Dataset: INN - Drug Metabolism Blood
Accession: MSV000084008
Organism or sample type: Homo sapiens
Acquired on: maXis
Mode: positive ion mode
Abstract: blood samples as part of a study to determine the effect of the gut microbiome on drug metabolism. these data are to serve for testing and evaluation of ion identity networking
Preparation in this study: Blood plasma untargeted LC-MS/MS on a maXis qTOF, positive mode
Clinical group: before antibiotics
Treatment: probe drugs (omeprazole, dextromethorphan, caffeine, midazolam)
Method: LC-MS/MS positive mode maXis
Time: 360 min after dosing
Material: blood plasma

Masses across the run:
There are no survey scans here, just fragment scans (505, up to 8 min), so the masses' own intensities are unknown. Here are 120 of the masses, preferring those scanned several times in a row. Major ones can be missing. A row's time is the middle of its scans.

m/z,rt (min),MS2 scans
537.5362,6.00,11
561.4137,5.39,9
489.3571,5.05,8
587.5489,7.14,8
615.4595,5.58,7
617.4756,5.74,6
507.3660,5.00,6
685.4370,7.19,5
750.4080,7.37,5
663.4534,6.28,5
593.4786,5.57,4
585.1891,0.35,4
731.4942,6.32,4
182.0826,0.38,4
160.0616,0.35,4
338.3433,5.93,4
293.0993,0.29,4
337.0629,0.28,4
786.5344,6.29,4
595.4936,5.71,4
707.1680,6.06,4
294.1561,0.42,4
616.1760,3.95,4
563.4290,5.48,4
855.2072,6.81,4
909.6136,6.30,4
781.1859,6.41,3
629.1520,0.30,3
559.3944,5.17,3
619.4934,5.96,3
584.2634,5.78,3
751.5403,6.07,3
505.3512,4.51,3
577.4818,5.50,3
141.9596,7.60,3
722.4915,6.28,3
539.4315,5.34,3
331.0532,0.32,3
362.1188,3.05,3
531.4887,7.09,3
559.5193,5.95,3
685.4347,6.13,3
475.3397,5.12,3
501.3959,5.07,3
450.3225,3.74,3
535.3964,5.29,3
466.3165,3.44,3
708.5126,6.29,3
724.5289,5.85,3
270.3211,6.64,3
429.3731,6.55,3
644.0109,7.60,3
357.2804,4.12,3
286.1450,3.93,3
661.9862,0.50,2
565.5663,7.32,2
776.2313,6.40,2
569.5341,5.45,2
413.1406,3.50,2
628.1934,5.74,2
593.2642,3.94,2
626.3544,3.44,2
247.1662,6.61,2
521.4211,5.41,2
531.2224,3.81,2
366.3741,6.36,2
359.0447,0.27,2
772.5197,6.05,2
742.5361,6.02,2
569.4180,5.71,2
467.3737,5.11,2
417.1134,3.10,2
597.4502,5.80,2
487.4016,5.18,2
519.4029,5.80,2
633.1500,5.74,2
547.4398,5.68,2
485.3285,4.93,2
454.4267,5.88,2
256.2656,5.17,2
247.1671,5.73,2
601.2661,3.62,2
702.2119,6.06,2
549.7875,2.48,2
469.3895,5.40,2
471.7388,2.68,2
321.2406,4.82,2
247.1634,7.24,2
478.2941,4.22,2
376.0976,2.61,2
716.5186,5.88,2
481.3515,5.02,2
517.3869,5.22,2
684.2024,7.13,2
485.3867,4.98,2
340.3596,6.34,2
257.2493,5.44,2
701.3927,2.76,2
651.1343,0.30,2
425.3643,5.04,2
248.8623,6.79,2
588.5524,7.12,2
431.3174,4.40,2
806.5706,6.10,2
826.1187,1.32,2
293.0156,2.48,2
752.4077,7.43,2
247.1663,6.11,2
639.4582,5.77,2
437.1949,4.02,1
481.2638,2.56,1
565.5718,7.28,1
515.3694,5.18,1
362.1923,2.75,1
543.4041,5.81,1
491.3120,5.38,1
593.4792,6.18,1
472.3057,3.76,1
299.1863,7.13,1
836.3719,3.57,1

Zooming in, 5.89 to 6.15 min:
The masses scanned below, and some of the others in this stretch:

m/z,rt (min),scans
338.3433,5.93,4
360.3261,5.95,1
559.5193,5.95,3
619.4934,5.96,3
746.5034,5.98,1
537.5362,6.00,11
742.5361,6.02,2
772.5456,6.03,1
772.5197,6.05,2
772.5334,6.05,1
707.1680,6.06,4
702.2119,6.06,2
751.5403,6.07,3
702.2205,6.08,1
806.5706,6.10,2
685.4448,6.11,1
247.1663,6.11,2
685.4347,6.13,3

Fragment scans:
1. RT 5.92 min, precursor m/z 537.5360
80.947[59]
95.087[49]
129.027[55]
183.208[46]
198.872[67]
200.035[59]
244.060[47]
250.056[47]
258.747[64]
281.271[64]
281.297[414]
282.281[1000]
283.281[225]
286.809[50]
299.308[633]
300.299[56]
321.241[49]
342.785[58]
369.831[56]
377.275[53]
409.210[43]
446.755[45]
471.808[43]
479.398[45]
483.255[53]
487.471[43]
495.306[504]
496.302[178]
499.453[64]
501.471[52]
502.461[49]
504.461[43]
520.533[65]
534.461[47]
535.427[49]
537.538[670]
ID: [M+H]+ of C34H68N2O2; a weak lead is N-[2-(hexadecanoylamino)ethyl]hexadecanamide, CCCCCCCCCCCCCCCC(=O)NCCNC(=O)CCCCCCCCCCCCCCC or something close to it. Confidence 0.63. Likely class: Fatty Acyls. A better scan would help confirm this.
Annotated peaks:
95.087 = C7H11+
281.297 = C18H37N2+
282.281 = C18H36NO+
299.308 = C18H39N2O+
537.538 = precursor

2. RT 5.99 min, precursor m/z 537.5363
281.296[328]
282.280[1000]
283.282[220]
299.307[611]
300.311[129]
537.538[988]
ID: [M+H]+ of C34H68N2O2; a weak lead is N-[2-(hexadecanoylamino)ethyl]hexadecanamide, CCCCCCCCCCCCCCCC(=O)NCCNC(=O)CCCCCCCCCCCCCCC or something close to it. Confidence 0.67.
Annotated peaks:
281.296 = C18H37N2+
282.280 = C18H36NO+
299.307 = C18H39N2O+
537.538 = precursor

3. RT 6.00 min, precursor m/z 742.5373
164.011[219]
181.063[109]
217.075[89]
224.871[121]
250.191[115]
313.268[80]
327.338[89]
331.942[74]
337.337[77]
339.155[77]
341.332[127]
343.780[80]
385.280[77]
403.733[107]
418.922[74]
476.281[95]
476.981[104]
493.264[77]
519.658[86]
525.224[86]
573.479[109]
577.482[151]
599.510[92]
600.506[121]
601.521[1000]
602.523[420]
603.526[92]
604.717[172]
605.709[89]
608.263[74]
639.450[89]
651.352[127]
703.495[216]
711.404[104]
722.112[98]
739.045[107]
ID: [M+H]+ of PE 36:3, C41H76NO8P (rule-based lipid annotation).
Annotated peaks:
476.281 = C23H43NO7P+
577.482 = C36H65O5+
601.521 = C39H69O4+
639.450 = C40H64O4P+

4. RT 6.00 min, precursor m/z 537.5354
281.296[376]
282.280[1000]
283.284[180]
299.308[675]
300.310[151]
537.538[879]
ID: [M+H]+ of C34H68N2O2; a weak lead is N-[2-(hexadecanoylamino)ethyl]hexadecanamide, CCCCCCCCCCCCCCCC(=O)NCCNC(=O)CCCCCCCCCCCCCCC or something close to it. Confidence 0.68.
Annotated peaks:
281.296 = C18H37N2+
282.280 = C18H36NO+
299.308 = C18H39N2O+
537.538 = precursor

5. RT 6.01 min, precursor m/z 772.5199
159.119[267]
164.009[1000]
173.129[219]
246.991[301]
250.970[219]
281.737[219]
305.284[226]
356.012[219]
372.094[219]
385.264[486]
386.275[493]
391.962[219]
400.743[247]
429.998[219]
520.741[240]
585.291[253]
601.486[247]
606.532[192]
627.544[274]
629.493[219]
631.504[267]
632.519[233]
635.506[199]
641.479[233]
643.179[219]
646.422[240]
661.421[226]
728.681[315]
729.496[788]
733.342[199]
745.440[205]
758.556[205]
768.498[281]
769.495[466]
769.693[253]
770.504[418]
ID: Tentative composition C43H76NNaO7P+. Another ion of the same compound would help confirm this.

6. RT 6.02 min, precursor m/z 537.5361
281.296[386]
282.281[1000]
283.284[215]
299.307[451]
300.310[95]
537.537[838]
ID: [M+H]+ of C34H68N2O2; a weak lead is N-[2-(hexadecanoylamino)ethyl]hexadecanamide, CCCCCCCCCCCCCCCC(=O)NCCNC(=O)CCCCCCCCCCCCCCC or something close to it. Confidence 0.68.
Annotated peaks:
281.296 = C18H37N2+
282.281 = C18H36NO+
299.307 = C18H39N2O+
537.537 = precursor

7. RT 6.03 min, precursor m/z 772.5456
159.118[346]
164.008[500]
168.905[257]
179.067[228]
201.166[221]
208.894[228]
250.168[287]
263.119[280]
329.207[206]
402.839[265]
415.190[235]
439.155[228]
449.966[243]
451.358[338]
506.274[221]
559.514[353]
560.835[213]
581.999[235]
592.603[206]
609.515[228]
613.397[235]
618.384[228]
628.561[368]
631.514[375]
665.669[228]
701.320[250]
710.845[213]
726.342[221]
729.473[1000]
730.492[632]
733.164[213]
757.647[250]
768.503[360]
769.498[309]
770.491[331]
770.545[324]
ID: Tentative composition C40H80NNaO9P+. Another ion of the same compound would help confirm this.

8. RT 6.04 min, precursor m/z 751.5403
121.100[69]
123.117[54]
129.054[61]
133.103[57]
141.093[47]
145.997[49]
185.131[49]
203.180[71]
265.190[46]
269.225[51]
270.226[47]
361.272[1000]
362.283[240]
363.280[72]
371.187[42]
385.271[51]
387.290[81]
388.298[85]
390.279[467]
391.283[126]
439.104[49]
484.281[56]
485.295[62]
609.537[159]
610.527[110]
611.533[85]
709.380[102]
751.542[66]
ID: Tentative composition C42H76N2O7P+. Confidence 0.55.
Annotated peaks:
121.100 = C9H13+
123.117 = C9H15+
129.054 = C6H9O3+
203.180 = C15H23+
484.281 = C25H43NO6P+
751.542 = precursor

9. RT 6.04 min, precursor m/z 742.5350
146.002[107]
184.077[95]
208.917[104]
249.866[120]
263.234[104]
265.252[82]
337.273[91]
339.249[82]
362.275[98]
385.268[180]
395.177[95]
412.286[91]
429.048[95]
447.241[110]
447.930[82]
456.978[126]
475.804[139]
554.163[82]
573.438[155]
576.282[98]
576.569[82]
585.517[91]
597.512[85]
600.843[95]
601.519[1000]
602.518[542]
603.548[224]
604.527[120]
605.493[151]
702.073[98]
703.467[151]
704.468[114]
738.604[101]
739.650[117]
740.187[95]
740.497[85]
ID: Tentative composition C41H77NO8P+. Confidence 0.80.
Annotated peaks:
146.002 = C4H5NO3P+
184.077 = C12H10NO+
265.252 = C18H33O+
337.273 = C21H37O3+
339.249 = C20H35O4+
601.519 = C39H69O4+
602.518 = C38H68NO4+

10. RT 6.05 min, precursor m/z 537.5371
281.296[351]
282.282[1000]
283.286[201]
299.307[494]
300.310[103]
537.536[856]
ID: [M+H]+ of C34H68N2O2; a weak lead is N-[2-(hexadecanoylamino)ethyl]hexadecanamide, CCCCCCCCCCCCCCCC(=O)NCCNC(=O)CCCCCCCCCCCCCCC or something close to it. Confidence 0.68. Likely class: Fatty Acyls.
Annotated peaks:
281.296 = C18H37N2+
282.282 = C18H36NO+
299.307 = C18H39N2O+
537.536 = precursor

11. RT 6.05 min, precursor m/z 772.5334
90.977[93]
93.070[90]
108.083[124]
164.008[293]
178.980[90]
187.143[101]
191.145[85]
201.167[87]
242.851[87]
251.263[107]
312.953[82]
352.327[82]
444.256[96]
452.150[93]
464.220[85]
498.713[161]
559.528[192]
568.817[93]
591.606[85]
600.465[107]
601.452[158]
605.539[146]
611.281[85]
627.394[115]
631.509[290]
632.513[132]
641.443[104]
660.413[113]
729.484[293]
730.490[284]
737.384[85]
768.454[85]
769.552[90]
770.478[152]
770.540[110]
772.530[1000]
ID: Tentative composition C43H76NNaO7P+. Another ion of the same compound would help confirm this.

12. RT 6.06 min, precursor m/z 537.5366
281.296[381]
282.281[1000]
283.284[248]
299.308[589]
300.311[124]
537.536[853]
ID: [M+H]+ of C34H68N2O2; a weak lead is N-[2-(hexadecanoylamino)ethyl]hexadecanamide, CCCCCCCCCCCCCCCC(=O)NCCNC(=O)CCCCCCCCCCCCCCC or something close to it. Confidence 0.68.
Annotated peaks:
281.296 = C18H37N2+
282.281 = C18H36NO+
299.308 = C18H39N2O+
537.536 = precursor

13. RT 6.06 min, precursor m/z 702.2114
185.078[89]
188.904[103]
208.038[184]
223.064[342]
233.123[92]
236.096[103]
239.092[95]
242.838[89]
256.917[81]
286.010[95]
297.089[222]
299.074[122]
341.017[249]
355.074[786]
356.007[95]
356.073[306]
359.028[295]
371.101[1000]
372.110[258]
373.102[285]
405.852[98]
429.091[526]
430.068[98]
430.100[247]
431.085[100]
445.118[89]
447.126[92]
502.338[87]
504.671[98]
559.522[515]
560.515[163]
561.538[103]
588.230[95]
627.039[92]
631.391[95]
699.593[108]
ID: Reads as siloxane background ion. A better scan would help confirm this. Confidence 0.93.

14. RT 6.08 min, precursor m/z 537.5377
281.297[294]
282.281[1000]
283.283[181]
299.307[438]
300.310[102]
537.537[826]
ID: [M+H]+ of C34H68N2O2; a weak lead is N-[2-(hexadecanoylamino)ethyl]hexadecanamide, CCCCCCCCCCCCCCCC(=O)NCCNC(=O)CCCCCCCCCCCCCCC or something close to it. Confidence 0.68.
Annotated peaks:
281.297 = C18H37N2+
282.281 = C18H36NO+
299.307 = C18H39N2O+
537.537 = precursor

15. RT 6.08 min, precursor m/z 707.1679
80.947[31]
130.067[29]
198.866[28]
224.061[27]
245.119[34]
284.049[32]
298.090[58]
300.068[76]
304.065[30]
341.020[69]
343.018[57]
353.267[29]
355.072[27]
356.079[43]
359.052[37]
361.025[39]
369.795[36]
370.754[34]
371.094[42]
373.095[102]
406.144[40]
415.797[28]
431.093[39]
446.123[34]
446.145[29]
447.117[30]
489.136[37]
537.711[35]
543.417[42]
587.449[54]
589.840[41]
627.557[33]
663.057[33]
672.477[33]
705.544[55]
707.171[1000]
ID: Ranked ion formulas (unconfirmed): C28H35O21+, score 0.16. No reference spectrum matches.

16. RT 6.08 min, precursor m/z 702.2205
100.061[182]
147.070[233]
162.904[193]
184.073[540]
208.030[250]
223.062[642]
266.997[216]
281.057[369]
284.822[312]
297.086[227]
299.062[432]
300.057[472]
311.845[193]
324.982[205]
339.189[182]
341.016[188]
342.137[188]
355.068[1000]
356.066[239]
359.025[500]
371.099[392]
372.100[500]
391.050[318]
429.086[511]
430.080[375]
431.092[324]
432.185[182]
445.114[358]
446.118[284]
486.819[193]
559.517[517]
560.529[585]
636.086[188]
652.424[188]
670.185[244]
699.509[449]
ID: Reads as siloxane background ion. A better scan would help confirm this. Confidence 0.87.

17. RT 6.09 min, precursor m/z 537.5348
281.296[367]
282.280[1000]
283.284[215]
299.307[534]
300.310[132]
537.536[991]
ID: [M+H]+ of C34H68N2O2; a weak lead is N-[2-(hexadecanoylamino)ethyl]hexadecanamide, CCCCCCCCCCCCCCCC(=O)NCCNC(=O)CCCCCCCCCCCCCCC or something close to it. Confidence 0.68. Likely class: Fatty Acyls.
Annotated peaks:
281.296 = C18H37N2+
282.280 = C18H36NO+
299.307 = C18H39N2O+
537.536 = precursor

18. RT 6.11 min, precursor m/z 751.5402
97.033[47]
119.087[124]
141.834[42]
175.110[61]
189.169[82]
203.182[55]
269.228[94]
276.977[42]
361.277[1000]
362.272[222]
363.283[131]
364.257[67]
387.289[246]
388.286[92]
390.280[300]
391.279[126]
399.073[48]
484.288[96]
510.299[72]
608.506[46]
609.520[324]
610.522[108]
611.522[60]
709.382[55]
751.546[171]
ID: Tentative composition C42H76N2O7P+. Confidence 0.55.
Annotated peaks:
269.228 = C20H29+
388.286 = C24H38NO3+
484.288 = C25H43NO6P+
510.299 = C27H45NO6P+
751.546 = precursor

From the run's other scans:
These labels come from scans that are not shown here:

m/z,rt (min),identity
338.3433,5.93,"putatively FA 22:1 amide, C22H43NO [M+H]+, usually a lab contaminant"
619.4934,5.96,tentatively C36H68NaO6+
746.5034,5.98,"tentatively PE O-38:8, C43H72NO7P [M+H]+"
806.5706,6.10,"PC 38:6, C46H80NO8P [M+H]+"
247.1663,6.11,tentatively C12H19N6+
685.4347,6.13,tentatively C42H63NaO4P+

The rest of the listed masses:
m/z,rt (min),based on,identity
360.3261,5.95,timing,"probably [M+Na]+ of the molecule that gives 338.3433 (putatively FA 22:1 amide), usually a lab contaminant"
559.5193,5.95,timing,"probably [M+Na]+ of the molecule that gives 537.5362 (tentatively N-[2-(hexadecanoylamino)ethyl]hexadecanamide or an isomer), usually a lab contaminant"
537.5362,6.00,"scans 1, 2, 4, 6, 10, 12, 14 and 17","tentatively N-[2-(hexadecanoylamino)ethyl]hexadecanamide or an isomer, C34H68N2O2 [M+H]+, usually a lab contaminant"
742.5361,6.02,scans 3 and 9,"PE 36:3, C41H76NO8P [M+H]+"
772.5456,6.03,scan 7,tentatively C40H80NNaO9P+
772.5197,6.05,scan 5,tentatively C43H76NNaO7P+
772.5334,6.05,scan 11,tentatively C43H76NNaO7P+
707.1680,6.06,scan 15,unlabelled
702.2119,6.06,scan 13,probably a siloxane background ion
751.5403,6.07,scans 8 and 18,tentatively C42H76N2O7P+
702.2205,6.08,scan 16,probably a siloxane background ion
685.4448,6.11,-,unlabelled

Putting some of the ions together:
- At 5.93 min, 2 masses probably come from one molecule, putatively FA 22:1 amide (C22H43NO), usually a lab contaminant: 338.3433 [M+H]+ and 360.3261 [M+Na]+.
- At 6.00 min, 2 masses probably come from one molecule, tentatively N-[2-(hexadecanoylamino)ethyl]hexadecanamide or an isomer (C34H68N2O2), usually a lab contaminant: 537.5362 [M+H]+ and 559.5193 [M+Na]+.